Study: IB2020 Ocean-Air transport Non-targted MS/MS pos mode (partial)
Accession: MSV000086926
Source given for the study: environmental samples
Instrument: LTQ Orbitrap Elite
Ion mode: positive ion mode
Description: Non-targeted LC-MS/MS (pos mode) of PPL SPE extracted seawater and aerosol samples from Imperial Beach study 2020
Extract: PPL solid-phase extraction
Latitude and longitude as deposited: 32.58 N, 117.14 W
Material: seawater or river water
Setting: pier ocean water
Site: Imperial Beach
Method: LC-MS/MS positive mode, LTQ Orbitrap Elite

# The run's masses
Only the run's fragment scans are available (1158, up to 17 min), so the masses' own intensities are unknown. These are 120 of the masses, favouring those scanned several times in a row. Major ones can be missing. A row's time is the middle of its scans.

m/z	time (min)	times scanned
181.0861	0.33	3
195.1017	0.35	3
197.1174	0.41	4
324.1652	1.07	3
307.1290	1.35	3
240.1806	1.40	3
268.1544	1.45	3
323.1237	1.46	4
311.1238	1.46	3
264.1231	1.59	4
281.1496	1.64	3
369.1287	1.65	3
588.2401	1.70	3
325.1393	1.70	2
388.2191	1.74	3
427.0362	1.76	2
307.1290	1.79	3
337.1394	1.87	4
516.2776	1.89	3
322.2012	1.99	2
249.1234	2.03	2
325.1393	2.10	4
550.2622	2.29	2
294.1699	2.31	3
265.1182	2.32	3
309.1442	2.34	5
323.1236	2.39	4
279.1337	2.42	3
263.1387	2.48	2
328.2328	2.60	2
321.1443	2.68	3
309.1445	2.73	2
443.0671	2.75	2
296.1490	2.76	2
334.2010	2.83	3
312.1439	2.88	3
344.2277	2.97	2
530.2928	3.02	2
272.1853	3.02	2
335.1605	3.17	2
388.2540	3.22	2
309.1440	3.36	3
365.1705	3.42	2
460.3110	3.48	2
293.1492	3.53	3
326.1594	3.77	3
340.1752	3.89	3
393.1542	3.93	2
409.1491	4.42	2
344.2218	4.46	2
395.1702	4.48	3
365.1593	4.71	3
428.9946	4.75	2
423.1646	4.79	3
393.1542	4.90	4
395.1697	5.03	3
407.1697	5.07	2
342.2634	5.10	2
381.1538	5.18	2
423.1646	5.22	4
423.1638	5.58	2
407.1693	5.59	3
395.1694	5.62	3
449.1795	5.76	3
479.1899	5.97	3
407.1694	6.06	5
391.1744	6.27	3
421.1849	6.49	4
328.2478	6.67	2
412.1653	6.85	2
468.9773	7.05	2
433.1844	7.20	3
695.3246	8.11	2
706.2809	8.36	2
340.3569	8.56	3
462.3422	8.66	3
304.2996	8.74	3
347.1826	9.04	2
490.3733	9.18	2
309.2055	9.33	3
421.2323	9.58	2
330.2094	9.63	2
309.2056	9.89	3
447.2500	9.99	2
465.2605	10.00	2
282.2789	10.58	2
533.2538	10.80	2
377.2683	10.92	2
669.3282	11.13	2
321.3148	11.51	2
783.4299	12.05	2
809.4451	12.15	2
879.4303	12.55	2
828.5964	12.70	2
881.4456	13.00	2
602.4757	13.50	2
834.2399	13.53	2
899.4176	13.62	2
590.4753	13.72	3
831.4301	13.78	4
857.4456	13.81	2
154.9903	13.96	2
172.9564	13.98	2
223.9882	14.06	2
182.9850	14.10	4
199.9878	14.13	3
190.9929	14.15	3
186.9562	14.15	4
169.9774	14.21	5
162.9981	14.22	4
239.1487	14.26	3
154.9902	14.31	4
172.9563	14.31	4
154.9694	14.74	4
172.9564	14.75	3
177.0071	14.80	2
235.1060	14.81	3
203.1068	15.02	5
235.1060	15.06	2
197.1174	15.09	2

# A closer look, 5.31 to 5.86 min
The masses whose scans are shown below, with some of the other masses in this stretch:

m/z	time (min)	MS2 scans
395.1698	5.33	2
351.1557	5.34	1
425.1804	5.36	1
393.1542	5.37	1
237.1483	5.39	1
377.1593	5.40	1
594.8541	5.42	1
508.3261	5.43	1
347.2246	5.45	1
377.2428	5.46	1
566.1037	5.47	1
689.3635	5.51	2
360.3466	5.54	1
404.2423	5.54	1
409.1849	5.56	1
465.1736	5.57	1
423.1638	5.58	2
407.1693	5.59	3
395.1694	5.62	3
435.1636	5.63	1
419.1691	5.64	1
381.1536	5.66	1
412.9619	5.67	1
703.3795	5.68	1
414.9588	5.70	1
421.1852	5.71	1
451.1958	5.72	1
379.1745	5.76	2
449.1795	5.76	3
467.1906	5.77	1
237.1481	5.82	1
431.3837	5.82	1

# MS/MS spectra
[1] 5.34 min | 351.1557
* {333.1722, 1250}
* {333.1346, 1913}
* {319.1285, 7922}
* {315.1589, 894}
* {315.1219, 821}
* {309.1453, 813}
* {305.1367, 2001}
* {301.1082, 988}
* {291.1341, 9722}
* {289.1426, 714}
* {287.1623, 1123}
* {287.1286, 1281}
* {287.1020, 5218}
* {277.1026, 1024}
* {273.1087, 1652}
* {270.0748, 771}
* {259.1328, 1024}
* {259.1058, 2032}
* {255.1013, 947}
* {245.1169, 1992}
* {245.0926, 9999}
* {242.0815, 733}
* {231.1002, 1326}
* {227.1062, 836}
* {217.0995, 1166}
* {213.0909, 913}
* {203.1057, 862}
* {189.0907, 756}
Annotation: Composition C17H23N2O6+; not identified further. This scan alone may not settle the call.

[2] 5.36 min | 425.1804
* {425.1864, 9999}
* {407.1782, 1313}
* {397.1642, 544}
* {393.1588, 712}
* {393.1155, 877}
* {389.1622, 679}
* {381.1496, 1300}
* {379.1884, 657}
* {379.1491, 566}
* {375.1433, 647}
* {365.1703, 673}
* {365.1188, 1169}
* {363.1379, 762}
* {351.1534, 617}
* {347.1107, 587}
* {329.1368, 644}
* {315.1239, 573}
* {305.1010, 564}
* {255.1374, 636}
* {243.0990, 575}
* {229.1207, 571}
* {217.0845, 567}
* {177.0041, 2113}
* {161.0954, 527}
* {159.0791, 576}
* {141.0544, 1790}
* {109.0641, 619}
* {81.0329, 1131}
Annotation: Best ion formula, uncertain: C21H29O9+. Another ion of the same compound would help confirm this.

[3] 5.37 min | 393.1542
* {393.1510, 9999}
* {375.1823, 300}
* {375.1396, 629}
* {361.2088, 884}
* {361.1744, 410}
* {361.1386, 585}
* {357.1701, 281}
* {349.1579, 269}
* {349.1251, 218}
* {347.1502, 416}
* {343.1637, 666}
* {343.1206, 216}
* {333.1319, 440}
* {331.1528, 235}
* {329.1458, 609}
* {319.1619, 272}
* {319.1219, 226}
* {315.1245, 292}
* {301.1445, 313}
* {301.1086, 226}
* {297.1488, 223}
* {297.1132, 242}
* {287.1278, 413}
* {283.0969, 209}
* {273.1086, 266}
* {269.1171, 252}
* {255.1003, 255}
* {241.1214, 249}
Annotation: Best ion formula, uncertain: C20H25O8+.

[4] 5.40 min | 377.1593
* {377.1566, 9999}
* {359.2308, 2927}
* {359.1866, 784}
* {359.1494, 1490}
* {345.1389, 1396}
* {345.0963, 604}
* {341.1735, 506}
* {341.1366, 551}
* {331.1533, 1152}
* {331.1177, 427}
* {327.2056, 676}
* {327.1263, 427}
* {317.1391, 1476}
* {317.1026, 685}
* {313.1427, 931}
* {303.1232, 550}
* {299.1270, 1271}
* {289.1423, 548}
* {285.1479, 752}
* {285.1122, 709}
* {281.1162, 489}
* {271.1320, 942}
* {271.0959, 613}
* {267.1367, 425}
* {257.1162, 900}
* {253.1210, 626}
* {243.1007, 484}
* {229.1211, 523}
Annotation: Likely formula C20H24O7 ([M+H]+, ion C20H25O7+).

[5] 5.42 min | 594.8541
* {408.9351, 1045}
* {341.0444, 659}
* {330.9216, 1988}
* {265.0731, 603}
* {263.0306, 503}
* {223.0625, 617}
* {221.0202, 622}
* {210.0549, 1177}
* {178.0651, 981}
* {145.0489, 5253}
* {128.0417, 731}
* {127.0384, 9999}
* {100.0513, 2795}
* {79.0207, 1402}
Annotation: By mass alone: 145.0489 C6H9O4+, 127.0384 C6H7O3+. No confident formula. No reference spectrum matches.

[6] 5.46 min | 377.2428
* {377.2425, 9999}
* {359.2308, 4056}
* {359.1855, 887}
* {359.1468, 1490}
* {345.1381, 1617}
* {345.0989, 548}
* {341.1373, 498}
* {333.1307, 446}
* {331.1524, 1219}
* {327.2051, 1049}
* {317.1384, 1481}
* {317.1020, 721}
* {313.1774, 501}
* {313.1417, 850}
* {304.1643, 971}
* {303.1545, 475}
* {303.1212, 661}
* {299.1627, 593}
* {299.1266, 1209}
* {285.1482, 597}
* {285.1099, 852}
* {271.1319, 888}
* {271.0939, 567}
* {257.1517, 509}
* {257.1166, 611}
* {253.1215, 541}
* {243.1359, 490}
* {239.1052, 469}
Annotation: Best ion formula, uncertain: C21H33N2O4+.

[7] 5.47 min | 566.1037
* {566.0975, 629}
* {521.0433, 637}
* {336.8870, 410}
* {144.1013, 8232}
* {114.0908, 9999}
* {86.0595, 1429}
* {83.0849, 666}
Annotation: By mass alone: 144.1013 C7H14NO2+, 114.0908 C6H12NO+, 86.0595 C4H8NO+, 83.0849 C6H11+. No confident formula. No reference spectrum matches.

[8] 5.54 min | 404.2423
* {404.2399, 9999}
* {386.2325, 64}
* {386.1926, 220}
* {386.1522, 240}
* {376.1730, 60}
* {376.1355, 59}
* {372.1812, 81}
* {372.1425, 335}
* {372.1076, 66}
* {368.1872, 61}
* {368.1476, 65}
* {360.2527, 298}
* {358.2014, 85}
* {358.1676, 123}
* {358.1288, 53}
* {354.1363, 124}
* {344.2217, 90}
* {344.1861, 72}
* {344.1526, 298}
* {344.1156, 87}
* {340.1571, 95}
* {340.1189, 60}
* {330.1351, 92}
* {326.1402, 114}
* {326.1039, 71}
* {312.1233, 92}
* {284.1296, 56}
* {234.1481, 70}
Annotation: Composition C23H34NO5+; not identified further. This scan alone may not settle the call.

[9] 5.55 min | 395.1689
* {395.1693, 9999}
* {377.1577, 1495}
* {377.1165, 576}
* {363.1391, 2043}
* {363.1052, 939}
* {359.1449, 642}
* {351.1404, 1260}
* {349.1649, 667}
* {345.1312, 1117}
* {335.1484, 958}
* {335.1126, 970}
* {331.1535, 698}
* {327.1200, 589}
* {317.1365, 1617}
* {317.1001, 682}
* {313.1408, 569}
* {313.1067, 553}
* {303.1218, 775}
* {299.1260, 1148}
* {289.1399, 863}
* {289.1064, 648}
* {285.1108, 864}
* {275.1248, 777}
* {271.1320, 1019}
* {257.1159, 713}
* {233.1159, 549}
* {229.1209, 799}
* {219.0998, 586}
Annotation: Likely formula C20H26O8 ([M+H]+, ion C20H27O8+).
Annotated peaks:
219.0998: C13H15O3+
229.1209: C15H17O2+
233.1159: C14H17O3+
257.1159: C16H17O3+
271.1320: C17H19O3+
285.1108: C17H17O4+
289.1064: C16H17O5+
299.1260: C18H19O4+
303.1218: C17H19O5+
313.1067: C18H17O5+
317.1001: C17H17O6+
317.1365: C18H21O5+
331.1535: C19H23O5+
335.1484: C18H23O6+
345.1312: C19H21O6+
377.1577: C20H25O7+
395.1693: C20H27O8+ (precursor)

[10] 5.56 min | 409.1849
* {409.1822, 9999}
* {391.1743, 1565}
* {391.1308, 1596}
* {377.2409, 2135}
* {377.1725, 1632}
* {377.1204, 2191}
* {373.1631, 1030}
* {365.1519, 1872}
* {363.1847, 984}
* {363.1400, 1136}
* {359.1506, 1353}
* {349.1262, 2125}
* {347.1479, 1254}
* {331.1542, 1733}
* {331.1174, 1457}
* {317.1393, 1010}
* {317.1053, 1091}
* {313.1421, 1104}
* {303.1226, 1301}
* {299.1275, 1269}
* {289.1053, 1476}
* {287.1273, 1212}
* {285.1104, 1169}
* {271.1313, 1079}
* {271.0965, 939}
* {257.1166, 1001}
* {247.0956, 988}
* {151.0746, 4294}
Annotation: Composition C21H29O8+; not identified further.

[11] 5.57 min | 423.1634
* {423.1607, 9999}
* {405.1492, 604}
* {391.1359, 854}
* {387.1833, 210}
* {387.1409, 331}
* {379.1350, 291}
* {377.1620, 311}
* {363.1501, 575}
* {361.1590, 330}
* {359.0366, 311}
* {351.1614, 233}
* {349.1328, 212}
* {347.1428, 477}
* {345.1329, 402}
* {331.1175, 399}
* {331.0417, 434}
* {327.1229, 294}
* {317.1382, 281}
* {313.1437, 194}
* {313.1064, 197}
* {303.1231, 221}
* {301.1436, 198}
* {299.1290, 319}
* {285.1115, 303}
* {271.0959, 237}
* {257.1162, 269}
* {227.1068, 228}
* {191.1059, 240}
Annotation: Composition C21H27O9+; not identified further. This scan alone may not settle the call.

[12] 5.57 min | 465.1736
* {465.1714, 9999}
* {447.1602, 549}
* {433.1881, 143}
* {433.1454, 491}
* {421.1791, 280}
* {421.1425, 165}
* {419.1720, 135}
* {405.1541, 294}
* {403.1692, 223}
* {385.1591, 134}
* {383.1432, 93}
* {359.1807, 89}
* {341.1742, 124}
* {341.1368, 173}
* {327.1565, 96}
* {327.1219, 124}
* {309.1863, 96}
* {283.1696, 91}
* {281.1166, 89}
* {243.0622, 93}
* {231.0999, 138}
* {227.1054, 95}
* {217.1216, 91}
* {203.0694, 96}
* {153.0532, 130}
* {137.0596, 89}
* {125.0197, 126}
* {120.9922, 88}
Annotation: Precursor loses CH4O to 433.1454. By mass alone: 137.0596 C8H9O2+. No confident formula. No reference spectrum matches.

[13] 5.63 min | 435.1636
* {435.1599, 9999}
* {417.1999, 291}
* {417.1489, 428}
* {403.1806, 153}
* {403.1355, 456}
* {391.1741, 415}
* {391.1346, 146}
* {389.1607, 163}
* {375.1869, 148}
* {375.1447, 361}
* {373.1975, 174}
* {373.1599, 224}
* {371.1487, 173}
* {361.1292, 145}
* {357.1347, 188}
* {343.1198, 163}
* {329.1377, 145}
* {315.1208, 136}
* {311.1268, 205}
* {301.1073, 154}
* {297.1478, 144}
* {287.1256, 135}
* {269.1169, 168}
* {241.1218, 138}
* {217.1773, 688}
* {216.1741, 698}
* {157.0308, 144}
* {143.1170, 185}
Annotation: Precursor loses CH4O to 403.1355. By mass alone: 143.1170 C7H15N2O+. No confident formula. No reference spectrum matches.

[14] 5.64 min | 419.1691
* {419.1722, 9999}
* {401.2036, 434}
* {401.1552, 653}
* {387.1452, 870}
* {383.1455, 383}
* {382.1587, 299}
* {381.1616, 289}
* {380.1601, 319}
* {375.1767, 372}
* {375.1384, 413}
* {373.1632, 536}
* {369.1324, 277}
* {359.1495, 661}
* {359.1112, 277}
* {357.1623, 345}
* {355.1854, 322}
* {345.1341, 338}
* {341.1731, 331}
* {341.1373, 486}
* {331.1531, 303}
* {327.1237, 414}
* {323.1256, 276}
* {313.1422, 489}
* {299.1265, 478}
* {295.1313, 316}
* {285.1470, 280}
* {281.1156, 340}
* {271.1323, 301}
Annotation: Precursor loses CH2O2 to 373.1632. No confident formula. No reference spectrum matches.

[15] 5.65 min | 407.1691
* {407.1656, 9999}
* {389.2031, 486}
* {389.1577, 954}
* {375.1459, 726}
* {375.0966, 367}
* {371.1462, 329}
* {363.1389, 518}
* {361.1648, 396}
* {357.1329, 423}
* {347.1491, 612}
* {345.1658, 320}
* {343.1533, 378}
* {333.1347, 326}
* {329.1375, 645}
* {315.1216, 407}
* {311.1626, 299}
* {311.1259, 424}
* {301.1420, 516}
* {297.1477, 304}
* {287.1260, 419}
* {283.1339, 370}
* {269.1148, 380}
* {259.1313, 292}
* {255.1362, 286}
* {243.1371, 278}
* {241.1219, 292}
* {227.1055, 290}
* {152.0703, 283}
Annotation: Precursor loses H2O to 389.1577, 2 H2O to 371.1462, C6H12O6 to 227.1055. By mass alone: 152.0703 C8H10NO2+. No confident formula. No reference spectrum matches.

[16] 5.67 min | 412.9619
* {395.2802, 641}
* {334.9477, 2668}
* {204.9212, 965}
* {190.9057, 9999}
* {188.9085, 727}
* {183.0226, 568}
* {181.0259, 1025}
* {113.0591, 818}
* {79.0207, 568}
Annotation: Reads as inorganic or metal-containing ion.

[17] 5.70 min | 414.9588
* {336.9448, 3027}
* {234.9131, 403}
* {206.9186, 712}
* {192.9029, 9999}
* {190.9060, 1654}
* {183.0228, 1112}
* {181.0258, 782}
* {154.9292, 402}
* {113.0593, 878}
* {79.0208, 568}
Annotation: Reads as inorganic or metal-containing ion.

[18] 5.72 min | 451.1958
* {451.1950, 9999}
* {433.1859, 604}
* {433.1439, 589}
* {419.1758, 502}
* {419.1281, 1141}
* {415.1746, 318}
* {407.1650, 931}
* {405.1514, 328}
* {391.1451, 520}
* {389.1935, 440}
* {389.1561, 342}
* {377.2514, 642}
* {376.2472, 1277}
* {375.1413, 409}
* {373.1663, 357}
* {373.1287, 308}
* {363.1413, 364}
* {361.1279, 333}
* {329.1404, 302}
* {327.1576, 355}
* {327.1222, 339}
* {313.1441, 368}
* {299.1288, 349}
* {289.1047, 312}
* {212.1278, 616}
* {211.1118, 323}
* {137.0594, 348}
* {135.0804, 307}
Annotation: Composition C23H31O9+; not identified further. This scan alone may not settle the call.

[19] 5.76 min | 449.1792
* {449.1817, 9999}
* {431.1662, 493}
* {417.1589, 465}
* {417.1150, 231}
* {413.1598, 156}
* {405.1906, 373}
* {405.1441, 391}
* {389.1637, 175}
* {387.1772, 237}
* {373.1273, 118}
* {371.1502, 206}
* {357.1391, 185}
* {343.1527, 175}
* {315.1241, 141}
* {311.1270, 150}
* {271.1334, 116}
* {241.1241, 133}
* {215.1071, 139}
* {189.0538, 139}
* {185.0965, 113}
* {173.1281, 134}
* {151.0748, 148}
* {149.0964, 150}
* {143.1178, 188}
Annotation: Precursor loses H2O to 431.1662. By mass alone: 173.1281 C8H17N2O2+, 151.0748 C9H11O2+, 143.1178 C7H15N2O+. No confident formula. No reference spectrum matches.

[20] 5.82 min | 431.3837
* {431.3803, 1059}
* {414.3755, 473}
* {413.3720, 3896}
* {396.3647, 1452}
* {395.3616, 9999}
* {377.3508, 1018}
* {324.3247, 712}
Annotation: Likely formula C24H50N2O4 ([M+H]+, ion C24H51N2O4+).
Annotated peaks:
324.3247: C21H42NO+
377.3508: C24H45N2O+
395.3616: C24H47N2O2+
413.3720: C24H49N2O3+
431.3803: C24H51N2O4+ (precursor)

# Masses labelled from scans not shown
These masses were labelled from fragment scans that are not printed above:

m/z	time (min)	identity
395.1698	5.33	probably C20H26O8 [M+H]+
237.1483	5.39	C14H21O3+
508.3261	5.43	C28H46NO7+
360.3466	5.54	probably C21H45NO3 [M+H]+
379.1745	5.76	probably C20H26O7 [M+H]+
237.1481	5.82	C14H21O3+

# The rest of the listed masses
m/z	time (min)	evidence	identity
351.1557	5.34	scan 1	probably C17H23N2O6+
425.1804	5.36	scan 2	tentatively C21H29O9+
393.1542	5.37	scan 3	tentatively C20H25O8+
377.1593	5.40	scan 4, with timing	probably [M+H-H2O]+ of the molecule that gives 395.1698 (C20H26O8)
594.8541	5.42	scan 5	not assigned
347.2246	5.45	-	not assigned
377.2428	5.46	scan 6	tentatively C21H33N2O4+
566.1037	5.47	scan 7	not assigned
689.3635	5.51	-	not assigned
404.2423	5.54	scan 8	probably C23H34NO5+
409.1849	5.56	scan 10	probably C21H29O8+
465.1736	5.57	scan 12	not assigned
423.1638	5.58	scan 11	probably C21H27O9+
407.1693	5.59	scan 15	not assigned
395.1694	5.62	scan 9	probably C20H26O8 [M+H]+
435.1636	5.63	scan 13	not assigned
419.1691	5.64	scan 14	not assigned
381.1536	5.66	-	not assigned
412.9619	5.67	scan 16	probably an inorganic or metal-containing ion
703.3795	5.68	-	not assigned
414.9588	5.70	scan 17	probably an inorganic or metal-containing ion
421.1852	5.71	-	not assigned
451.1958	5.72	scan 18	probably C23H31O9+
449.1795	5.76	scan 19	not assigned
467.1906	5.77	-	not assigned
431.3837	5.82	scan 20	probably C24H50N2O4 [M+H]+

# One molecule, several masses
- At 5.33 min, 2 masses probably come from one molecule, C20H26O8: 395.1698 [M+H]+ and 377.1593 [M+H-H2O]+.